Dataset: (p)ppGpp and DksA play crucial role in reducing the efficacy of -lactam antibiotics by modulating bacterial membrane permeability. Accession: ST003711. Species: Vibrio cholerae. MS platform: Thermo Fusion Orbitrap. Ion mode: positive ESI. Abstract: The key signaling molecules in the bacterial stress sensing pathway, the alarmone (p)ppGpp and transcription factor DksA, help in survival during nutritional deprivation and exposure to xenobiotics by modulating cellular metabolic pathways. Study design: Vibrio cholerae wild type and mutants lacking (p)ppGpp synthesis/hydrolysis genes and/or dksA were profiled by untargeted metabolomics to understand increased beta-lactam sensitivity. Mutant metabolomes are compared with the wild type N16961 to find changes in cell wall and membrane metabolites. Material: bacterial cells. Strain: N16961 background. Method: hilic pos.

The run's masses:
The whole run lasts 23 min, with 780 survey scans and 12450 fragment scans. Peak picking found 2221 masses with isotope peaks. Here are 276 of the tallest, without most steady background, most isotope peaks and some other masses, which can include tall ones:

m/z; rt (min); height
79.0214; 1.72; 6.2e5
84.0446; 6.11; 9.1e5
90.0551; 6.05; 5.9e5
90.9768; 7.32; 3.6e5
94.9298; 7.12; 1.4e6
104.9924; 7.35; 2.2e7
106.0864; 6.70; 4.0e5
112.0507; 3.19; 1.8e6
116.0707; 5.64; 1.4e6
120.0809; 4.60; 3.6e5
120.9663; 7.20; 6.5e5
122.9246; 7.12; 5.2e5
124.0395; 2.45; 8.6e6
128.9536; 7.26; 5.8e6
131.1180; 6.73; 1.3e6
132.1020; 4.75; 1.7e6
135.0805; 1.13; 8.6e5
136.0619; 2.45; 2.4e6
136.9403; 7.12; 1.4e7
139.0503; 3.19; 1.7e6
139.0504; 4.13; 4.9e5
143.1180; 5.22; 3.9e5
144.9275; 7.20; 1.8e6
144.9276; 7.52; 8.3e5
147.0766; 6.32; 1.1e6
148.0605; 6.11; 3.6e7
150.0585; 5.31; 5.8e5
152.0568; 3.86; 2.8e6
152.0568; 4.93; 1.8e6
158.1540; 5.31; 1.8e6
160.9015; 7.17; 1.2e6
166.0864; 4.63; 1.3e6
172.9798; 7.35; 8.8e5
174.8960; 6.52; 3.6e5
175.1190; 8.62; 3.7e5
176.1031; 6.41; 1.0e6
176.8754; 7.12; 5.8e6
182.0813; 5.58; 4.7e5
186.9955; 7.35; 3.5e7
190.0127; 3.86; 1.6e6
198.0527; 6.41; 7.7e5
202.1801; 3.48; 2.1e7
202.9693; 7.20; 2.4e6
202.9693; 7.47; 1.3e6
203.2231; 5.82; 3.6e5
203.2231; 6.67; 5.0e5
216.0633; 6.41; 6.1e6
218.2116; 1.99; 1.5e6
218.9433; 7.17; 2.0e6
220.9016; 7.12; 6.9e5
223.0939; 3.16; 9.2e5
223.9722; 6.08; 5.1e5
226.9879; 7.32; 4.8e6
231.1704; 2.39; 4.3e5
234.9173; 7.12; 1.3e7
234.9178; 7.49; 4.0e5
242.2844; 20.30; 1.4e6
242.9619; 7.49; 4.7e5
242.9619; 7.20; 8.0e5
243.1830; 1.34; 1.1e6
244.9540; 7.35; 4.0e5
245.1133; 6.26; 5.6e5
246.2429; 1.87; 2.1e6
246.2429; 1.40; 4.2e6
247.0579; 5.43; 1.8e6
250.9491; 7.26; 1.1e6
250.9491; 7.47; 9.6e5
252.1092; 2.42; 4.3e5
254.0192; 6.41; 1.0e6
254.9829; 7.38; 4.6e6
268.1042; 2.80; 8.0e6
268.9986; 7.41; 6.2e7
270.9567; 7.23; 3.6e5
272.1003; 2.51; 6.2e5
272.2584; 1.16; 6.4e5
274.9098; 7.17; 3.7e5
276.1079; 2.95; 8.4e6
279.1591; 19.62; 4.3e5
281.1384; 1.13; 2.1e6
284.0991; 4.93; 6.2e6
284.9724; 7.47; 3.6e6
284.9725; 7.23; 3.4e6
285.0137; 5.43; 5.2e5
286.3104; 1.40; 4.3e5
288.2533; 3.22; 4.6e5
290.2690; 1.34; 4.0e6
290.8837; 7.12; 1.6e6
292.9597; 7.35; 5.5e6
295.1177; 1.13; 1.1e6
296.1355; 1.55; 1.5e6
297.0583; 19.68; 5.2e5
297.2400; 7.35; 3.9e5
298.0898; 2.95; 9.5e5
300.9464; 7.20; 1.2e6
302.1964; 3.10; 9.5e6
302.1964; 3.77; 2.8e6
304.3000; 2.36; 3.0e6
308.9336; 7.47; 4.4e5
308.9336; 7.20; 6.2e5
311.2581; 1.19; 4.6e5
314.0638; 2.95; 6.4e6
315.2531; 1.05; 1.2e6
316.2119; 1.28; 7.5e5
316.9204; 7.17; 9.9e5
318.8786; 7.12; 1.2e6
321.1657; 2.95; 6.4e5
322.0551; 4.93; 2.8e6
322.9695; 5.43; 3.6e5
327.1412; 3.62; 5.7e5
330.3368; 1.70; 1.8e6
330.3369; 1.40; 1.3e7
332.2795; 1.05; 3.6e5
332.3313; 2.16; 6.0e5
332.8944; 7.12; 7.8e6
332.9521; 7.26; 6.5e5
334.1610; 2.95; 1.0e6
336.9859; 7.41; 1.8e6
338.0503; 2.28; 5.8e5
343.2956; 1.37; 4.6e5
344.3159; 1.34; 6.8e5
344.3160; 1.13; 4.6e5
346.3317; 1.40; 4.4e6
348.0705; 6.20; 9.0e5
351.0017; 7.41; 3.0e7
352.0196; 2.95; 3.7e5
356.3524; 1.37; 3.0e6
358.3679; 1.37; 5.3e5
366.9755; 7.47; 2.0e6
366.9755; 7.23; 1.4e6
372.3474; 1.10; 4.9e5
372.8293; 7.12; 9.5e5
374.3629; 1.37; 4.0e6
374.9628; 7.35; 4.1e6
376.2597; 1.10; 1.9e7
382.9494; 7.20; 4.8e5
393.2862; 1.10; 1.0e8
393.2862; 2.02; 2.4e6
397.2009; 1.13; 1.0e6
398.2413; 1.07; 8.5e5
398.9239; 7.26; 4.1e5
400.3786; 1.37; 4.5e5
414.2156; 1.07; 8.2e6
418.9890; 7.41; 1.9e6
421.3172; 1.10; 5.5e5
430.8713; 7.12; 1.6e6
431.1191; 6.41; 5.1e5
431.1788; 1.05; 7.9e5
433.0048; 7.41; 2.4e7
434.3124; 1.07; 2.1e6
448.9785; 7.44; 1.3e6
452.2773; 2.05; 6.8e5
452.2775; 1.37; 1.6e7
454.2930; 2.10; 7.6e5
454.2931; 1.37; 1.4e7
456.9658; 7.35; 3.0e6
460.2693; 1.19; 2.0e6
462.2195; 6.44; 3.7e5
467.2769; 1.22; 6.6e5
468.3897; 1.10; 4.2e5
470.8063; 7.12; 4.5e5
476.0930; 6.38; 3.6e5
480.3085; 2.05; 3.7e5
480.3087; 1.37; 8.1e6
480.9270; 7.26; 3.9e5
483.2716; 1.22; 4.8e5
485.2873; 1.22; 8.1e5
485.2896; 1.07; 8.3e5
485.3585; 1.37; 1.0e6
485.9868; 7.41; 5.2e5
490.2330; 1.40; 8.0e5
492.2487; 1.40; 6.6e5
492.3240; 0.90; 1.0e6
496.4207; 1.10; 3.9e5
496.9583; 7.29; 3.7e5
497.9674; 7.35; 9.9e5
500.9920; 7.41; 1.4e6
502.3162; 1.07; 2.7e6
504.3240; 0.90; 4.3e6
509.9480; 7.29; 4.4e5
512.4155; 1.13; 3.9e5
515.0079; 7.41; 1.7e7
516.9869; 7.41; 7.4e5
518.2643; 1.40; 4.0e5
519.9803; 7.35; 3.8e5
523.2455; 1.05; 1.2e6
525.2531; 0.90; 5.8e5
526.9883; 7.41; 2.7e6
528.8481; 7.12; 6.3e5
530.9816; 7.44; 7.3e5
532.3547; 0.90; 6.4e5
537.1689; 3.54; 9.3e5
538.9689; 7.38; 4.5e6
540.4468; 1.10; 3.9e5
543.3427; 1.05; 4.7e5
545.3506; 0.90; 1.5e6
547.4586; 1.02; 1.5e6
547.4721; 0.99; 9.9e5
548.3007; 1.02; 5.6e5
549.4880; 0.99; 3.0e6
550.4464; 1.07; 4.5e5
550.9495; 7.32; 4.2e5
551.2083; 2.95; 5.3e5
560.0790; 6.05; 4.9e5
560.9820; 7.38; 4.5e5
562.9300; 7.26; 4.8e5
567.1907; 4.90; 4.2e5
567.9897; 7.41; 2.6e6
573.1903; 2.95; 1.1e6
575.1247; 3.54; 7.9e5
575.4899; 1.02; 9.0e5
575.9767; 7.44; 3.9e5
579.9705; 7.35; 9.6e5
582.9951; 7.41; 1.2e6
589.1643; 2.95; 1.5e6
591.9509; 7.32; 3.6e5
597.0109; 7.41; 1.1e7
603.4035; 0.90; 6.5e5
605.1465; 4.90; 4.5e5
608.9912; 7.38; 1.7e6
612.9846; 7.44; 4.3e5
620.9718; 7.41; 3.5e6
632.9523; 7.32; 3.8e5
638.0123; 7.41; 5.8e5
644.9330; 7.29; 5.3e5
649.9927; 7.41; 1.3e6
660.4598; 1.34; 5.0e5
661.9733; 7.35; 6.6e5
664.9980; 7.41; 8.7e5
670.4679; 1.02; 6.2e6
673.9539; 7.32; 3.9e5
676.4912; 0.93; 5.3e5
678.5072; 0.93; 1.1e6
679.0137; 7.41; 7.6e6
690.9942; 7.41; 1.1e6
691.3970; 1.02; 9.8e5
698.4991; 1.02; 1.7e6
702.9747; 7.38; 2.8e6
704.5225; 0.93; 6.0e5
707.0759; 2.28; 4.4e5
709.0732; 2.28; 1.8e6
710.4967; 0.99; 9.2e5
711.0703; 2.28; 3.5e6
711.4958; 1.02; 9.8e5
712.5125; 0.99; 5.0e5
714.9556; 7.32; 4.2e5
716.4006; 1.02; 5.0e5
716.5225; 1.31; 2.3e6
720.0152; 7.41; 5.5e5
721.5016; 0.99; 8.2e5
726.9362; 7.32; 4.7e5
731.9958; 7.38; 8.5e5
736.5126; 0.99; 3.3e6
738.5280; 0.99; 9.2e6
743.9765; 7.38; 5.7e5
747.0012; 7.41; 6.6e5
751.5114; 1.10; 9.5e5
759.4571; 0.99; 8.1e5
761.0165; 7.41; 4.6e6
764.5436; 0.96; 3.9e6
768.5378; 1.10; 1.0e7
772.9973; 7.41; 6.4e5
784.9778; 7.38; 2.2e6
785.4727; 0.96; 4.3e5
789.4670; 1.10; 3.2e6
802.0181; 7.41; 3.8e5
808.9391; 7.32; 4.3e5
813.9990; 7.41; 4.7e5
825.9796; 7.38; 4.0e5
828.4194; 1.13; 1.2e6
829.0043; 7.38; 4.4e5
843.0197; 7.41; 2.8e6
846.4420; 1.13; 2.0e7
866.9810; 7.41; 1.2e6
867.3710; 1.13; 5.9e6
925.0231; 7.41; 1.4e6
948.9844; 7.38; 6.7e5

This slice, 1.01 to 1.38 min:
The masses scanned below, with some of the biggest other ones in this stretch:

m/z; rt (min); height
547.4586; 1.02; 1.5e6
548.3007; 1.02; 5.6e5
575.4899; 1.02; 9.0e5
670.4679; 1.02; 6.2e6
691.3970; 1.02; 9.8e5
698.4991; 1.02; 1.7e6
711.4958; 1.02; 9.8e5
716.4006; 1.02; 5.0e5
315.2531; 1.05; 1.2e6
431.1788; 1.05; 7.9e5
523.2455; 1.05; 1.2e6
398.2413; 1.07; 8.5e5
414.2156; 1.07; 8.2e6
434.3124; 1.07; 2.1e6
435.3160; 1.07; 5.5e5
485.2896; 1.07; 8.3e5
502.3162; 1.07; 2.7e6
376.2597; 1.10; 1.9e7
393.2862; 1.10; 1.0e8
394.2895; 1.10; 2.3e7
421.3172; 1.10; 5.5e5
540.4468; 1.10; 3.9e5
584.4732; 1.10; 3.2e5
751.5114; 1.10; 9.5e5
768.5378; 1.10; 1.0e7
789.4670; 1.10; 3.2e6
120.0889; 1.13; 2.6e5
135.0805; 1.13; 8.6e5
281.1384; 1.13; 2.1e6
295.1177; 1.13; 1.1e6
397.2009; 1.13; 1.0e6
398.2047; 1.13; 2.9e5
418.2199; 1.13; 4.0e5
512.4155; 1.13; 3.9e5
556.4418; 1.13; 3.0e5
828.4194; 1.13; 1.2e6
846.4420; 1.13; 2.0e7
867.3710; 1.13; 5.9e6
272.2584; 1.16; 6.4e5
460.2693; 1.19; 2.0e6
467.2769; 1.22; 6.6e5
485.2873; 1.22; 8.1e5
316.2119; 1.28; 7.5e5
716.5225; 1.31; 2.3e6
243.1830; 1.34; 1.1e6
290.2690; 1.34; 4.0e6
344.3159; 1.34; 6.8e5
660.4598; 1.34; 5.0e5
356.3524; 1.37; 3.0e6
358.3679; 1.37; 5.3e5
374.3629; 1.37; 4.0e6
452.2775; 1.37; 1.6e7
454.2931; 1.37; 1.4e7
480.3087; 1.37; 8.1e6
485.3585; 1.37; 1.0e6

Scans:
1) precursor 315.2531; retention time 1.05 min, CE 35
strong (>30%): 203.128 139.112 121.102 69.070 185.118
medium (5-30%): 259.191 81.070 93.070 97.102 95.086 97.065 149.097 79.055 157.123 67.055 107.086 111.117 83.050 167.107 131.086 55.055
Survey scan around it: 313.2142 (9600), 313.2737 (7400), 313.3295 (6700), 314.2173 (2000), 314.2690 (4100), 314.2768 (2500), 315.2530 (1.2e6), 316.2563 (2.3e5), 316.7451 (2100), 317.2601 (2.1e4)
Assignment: C18H34O4, seen as [M+H]+. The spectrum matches Dibutyl sebacate, CCCCOC(=O)CCCCCCCCC(=O)OCCCC (MSI level 2).

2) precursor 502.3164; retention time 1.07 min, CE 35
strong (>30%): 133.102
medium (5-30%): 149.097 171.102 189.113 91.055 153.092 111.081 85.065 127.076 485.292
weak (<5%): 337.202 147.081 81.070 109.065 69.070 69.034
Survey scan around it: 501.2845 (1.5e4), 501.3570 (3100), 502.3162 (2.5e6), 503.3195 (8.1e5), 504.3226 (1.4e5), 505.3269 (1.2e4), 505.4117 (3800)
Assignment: Level 3: C29H40O6 | [M+NH4]+ | CCCc1ccc(C2OC(C(O)CO)C3OC(c4ccc(CCC)cc4)OC(CCC)C3O2)cc1 or isomer

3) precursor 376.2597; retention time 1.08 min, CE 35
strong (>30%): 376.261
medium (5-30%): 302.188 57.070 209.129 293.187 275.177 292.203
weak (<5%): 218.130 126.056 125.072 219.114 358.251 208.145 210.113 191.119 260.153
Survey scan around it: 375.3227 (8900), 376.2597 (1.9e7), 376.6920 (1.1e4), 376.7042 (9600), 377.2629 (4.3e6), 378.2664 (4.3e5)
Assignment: Composition C21H34N3O3+; not identified further.

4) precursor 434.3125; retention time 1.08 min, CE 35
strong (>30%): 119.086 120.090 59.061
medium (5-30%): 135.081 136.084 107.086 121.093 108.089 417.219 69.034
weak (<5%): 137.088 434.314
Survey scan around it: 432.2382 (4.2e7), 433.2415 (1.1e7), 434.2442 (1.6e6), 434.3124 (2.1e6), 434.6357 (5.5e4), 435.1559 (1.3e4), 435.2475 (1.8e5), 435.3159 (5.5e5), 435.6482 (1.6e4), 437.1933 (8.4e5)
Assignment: Composition C23H40N5O3+; not identified further. Another ion of the same compound would help confirm this.

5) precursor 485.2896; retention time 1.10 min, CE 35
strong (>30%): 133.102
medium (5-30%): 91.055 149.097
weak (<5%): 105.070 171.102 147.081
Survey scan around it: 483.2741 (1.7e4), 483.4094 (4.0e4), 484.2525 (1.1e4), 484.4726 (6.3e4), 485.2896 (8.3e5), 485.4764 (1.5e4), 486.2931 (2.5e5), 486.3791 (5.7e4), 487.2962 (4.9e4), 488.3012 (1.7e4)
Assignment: Appears at about the same time as scan 2, and together they fit one molecule, C29H40O6, as [M+NH4]+ there and [M+H]+ here. C29H40O6, [M+H]+: CCCc1ccc(C2OC(C(O)CO)C3OC(c4ccc(CCC)cc4)OC(CCC)C3O2)cc1 or an isomer (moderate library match).

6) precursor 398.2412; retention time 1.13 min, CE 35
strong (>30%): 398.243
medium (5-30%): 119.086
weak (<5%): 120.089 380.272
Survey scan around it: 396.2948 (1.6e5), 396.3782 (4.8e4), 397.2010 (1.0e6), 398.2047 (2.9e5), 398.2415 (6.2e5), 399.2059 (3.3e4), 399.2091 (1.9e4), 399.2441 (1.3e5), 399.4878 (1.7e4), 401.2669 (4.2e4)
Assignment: Elutes with scan 3, and together they fit one molecule, C21H33N3O3, as [M+H]+ there and [M+Na]+ here. Tentatively CC(C)(C)C(=O)Nc1cc(NC(=O)C(C)(C)C)cc(NC(=O)C(C)(C)C)c1 (C21H33N3O3, [M+Na]+). Another ion of the same compound would help confirm this.

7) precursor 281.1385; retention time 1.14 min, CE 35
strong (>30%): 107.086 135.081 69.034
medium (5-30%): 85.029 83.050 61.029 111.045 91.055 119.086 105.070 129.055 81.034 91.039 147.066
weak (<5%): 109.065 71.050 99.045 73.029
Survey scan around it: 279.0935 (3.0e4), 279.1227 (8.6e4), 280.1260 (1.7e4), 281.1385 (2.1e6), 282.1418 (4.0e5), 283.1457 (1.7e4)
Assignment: Composition C15H21O5+; not identified further.
Chance of each structure for C15H22O6 [M+H-H2O]+: Cc1ccc(C2OC(CO)C(O)C(C(O)CO)O2)cc1C (27%); Cc1ccc(C2OCC(O)C(C(O)C(O)CO)O2)cc1C (9%); Cc1ccc(C2OCC(O)C(C(O)C(O)CO)O2)c(C)c1 (7%); something else (57%)

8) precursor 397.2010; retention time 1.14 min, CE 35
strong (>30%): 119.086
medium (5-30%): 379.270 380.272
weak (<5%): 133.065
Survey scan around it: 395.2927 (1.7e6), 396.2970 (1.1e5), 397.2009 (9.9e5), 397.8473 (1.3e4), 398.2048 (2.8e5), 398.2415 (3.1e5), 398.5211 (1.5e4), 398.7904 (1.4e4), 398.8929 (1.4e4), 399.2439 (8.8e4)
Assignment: Composition C24H29O5+; not identified further.
Chance of each structure for C24H30O6 [M+H-H2O]+: Dimethyldibenzylidene sorbitol, Cc1ccc(C2OC3COC(c4ccc(C)c(C)c4)OC3C(C(O)CO)O2)cc1C (21%); Cc1ccc(C)c(C2OC3COC(c4cc(C)ccc4C)OC3C(C(O)CO)O2)c1 (7%); something else (72%)

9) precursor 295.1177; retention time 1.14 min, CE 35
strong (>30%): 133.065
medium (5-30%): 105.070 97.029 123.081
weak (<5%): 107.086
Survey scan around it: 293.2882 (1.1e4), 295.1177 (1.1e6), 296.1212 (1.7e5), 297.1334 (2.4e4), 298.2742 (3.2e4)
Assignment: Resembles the [M+H-H2O]+ spectrum of Glucopyranose, 1-O-[(2E)-3-(2-hydroxyphenyl)-1-oxo-2-propen-1-yl]- (O=C(C=Cc1ccccc1O)OC1OC(CO)C(O)C(O)C1O, m/z 309.0969); the precursor differs by +H2 -O. That gives C15H19O6+. Treat the relationship as a lead only.

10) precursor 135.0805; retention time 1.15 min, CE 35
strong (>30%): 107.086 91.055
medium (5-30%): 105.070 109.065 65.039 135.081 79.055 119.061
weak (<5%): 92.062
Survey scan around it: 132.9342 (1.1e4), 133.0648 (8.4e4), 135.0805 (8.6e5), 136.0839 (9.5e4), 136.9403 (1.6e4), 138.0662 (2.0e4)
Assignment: Appears at about the same time as scan 7, which has this ion among its fragments, so it may be a piece formed before the scan. Going by this scan only: Composition C9H11O+; not identified further.

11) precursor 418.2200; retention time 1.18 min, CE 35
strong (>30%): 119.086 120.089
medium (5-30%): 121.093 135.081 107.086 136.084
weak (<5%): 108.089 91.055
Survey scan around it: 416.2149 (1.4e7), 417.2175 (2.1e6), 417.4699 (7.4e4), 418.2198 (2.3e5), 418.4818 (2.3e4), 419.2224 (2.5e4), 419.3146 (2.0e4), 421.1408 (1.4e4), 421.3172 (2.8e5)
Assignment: Not annotated.

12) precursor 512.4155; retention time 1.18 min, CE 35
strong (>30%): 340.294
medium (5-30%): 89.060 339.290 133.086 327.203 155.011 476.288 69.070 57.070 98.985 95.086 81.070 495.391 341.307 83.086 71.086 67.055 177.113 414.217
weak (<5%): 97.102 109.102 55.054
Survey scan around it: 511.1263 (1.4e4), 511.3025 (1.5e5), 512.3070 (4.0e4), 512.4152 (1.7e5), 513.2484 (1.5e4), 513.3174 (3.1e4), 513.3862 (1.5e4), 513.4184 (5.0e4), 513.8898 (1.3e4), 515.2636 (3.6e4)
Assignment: Composition C26H58NO8+; not identified further. This scan alone may not settle the call. Much of the strong signal is not assigned to this ion.

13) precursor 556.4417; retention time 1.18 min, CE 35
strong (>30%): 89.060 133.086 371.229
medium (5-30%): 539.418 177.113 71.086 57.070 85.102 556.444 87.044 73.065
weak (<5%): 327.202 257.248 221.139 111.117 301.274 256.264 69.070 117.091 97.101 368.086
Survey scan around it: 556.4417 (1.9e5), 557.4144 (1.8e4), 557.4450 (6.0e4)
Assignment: [M+NH4]+ of C28H58O9; a weak lead is Octaethylene glycol monododecyl ether, CCCCCCCCCCCCOCCOCCOCCOCCOCCOCCOCCOCCO or something close to it.

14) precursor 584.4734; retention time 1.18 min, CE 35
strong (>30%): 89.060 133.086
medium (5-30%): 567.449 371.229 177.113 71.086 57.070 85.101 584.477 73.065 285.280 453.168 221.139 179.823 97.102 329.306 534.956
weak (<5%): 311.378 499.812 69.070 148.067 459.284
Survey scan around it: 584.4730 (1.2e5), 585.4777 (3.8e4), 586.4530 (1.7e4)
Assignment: [M+NH4]+ of C30H62O9; a weak lead is CCCCCCCCCCCCCCOCCOCCOCCOCCOCCOCCOCCOCCO or something close to it. Likely class: Organooxygen compounds.

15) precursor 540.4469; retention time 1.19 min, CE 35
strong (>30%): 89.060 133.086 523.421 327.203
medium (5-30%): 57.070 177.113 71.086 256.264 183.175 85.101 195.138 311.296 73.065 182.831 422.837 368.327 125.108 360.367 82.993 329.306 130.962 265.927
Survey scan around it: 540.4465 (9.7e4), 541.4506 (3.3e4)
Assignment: [M+NH4]+ of C28H58O8; a weak lead is CCCCCCCCCCCCCCOCCOCCOCCOCCOCCOCCOCCO or something close to it.
Chance of each structure for C28H58O8 [M+NH4]+: CCCCCCCCCCCCCCOCCOCCOCCOCCOCCOCCOCCO (34%); something else (66%)

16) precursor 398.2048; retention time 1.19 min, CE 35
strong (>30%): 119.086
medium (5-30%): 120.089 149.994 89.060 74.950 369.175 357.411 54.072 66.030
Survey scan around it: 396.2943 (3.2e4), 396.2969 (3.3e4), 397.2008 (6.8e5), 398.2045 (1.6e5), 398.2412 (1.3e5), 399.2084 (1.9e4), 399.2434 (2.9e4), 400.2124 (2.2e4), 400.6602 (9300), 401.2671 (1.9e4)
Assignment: Composition C24H29O5+; not identified further. The selected precursor is its M+1 isotope peak.

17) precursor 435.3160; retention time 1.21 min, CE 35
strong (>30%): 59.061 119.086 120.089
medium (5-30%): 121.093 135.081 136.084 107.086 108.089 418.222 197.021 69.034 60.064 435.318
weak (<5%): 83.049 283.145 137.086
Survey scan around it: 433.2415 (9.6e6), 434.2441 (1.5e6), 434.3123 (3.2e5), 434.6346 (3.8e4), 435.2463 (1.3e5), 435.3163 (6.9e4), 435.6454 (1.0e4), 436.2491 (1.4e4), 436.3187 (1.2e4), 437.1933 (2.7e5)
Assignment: Unknown. The spectrum may be mixed.

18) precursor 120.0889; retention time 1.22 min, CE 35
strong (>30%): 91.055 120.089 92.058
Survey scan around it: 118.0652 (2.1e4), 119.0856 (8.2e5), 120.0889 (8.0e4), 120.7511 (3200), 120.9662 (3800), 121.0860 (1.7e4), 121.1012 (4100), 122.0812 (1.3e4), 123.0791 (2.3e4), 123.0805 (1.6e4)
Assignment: Composition C9H11+; not identified further. The selected precursor is its M+1 isotope peak.

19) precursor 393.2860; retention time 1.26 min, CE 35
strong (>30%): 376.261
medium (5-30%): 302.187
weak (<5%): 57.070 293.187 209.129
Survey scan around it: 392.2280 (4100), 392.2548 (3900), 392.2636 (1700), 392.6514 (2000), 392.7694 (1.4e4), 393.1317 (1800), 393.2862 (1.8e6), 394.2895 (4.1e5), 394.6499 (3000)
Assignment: Appears at about the same time as scan 6, and together they fit one molecule, C21H33N3O3, as [M+Na]+ there and [M+NH4]+ here. Tentatively CC(C)(C)C(=O)Nc1cc(NC(=O)C(C)(C)C)cc(NC(=O)C(C)(C)C)c1 (C21H33N3O3, [M+NH4]+).
Chance of each structure for C21H33N3O3 [M+NH4]+: CC(C)(C)C(=O)Nc1cc(NC(=O)C(C)(C)C)cc(NC(=O)C(C)(C)C)c1 (66%); N-[3,5-bis(2-methylbutanoylamino)phenyl]-2-methylbutanamide, CCC(C)C(=O)Nc1cc(NC(=O)C(C)CC)cc(NC(=O)C(C)CC)c1 (5%); something else (29%)

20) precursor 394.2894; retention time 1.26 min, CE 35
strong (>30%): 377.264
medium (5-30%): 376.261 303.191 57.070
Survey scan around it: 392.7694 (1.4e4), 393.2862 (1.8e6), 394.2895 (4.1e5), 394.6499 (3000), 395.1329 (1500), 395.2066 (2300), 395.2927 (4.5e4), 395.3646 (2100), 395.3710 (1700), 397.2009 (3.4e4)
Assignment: Best ion formula, uncertain: C21H37N4O3+. The selected precursor is its M+1 isotope peak.

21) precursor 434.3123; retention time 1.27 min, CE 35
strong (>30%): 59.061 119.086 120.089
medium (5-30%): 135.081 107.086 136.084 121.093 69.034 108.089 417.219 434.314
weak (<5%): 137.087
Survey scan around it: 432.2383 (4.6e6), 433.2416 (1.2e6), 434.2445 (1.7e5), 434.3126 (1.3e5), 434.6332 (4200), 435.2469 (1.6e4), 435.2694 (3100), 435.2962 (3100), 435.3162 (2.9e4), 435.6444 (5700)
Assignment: Best ion formula, uncertain: C23H40N5O3+. Another ion of the same compound would help confirm this. The spectrum may be mixed.

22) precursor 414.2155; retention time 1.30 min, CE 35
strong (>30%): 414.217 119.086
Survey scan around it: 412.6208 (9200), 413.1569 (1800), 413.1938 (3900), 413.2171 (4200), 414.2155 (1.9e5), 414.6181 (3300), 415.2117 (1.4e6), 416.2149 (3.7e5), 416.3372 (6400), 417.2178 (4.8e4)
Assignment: Elutes with scan 6, and the two masses fit one molecule, C21H33N3O3, as [M+Na]+ there and [M+K]+ here. Tentatively CC(C)(C)C(=O)Nc1cc(NC(=O)C(C)(C)C)cc(NC(=O)C(C)(C)C)c1 (C21H33N3O3, [M+K]+). Likely class: Benzene and substituted derivatives. Another ion of the same compound would help confirm this.

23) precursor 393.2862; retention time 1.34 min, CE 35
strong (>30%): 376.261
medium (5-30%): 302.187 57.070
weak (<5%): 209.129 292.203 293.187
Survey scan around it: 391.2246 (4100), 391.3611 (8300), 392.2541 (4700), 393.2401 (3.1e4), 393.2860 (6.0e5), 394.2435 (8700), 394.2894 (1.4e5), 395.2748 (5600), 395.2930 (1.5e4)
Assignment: This mass peaks at the same time as that of scan 6, and the two masses fit one molecule, C21H33N3O3, as [M+Na]+ there and [M+NH4]+ here. [M+NH4]+ of C21H33N3O3; a weak lead is CC(C)(C)C(=O)Nc1cc(NC(=O)C(C)(C)C)cc(NC(=O)C(C)(C)C)c1 or something close to it.
Chance of each structure for C21H33N3O3 [M+NH4]+: CC(C)(C)C(=O)Nc1cc(NC(=O)C(C)(C)C)cc(NC(=O)C(C)(C)C)c1 (36%); something else (64%)

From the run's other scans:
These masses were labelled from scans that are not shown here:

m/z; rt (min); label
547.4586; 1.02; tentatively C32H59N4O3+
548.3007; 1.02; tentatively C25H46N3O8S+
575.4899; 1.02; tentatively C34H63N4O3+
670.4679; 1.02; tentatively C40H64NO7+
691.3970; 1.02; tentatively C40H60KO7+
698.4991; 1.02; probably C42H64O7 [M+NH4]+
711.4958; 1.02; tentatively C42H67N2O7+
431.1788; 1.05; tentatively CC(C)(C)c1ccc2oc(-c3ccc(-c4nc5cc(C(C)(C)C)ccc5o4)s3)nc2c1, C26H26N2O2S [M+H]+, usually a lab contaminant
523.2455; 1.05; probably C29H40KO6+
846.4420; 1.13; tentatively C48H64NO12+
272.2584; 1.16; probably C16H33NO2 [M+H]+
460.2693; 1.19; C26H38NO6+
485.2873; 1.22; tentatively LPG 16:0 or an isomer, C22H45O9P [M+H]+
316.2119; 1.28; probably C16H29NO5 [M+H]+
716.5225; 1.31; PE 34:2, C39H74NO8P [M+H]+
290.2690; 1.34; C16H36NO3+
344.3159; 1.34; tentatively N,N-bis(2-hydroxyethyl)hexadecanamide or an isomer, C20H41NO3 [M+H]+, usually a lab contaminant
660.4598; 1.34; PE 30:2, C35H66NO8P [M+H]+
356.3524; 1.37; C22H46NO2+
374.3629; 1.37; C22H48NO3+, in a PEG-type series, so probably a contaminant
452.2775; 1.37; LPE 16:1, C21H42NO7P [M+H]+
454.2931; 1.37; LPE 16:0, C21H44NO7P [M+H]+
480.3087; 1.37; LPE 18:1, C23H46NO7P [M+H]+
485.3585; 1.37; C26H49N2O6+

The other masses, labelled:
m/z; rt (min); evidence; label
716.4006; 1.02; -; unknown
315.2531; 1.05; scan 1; putatively Dibutyl sebacate, C18H34O4 [M+H]+, usually a lab contaminant
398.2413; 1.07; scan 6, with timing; probably [M+Na]+ of the molecule that gives 393.2862 (C21H33N3O3), usually a lab contaminant
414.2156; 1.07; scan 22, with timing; probably [M+K]+ of the molecule that gives 393.2862 (C21H33N3O3), usually a lab contaminant
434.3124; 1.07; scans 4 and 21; probably C23H40N5O3+
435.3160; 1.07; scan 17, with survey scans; probably an isotope peak of 434.3124
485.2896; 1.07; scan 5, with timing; probably [M+H]+ of the molecule that gives 502.3162 (C29H40O6)
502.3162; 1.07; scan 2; tentatively CCCc1ccc(C2OC(C(O)CO)C3OC(c4ccc(CCC)cc4)OC(CCC)C3O2)cc1 or an isomer, C29H40O6 [M+NH4]+
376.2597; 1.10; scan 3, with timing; probably [M+H]+ of the molecule that gives 393.2862 (C21H33N3O3), usually a lab contaminant
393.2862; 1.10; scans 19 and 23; tentatively CC(C)(C)C(=O)Nc1cc(NC(=O)C(C)(C)C)cc(NC(=O)C(C)(C)C)c1, C21H33N3O3 [M+NH4]+, usually a lab contaminant
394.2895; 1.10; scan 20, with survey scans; probably an isotope peak of 393.2862
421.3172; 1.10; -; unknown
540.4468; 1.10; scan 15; tentatively CCCCCCCCCCCCCCOCCOCCOCCOCCOCCOCCOCCO or an isomer, C28H58O8 [M+NH4]+, usually a lab contaminant
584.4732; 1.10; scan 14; tentatively CCCCCCCCCCCCCCOCCOCCOCCOCCOCCOCCOCCOCCO or an isomer, C30H62O9 [M+NH4]+, usually a lab contaminant
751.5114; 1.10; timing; probably [2M+H]+ of the molecule that gives 393.2862 (C21H33N3O3), usually a lab contaminant
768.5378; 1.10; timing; probably [2M+NH4]+ of the molecule that gives 393.2862 (C21H33N3O3), usually a lab contaminant
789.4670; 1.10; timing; probably [2M+K]+ of the molecule that gives 393.2862 (C21H33N3O3), usually a lab contaminant
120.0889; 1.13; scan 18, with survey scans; probably an isotope peak of 119.0856
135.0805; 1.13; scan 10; C9H11O+
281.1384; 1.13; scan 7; C15H21O5+
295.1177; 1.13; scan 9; C15H19O6+
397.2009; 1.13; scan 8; C24H29O5+
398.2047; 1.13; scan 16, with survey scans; probably an isotope peak of 397.2009
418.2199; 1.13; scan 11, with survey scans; probably an isotope peak of 415.2119
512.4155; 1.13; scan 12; probably C26H58NO8+ (the spectrum may be mixed), in a PEG-type series, so probably a contaminant
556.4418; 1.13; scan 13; tentatively Octaethylene glycol monododecyl ether or an isomer, C28H58O9 [M+NH4]+, usually a lab contaminant
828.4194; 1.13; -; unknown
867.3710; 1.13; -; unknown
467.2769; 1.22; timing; probably [M+H-H2O]+ of the molecule that gives 485.2873 (tentatively LPG 16:0 or an isomer)
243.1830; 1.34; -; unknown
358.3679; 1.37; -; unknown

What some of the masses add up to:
- At 1.07 min, 2 masses probably come from one molecule, tentatively CCCc1ccc(C2OC(C(O)CO)C3OC(c4ccc(CCC)cc4)OC(CCC)C3O2)cc1 or an isomer (C29H40O6): 502.3162 [M+NH4]+ and 485.2896 [M+H]+.
- At 1.10 min, 7 masses probably come from one molecule, tentatively CC(C)(C)C(=O)Nc1cc(NC(=O)C(C)(C)C)cc(NC(=O)C(C)(C)C)c1 (C21H33N3O3), usually a lab contaminant: 393.2862 [M+NH4]+, 376.2597 [M+H]+, 398.2413 [M+Na]+, 414.2156 [M+K]+, 751.5114 [2M+H]+, 768.5378 [2M+NH4]+ and 789.4670 [2M+K]+.
- At 1.22 min, 2 masses probably come from one molecule, tentatively LPG 16:0 or an isomer (C22H45O9P): 485.2873 [M+H]+ and 467.2769 [M+H-H2O]+.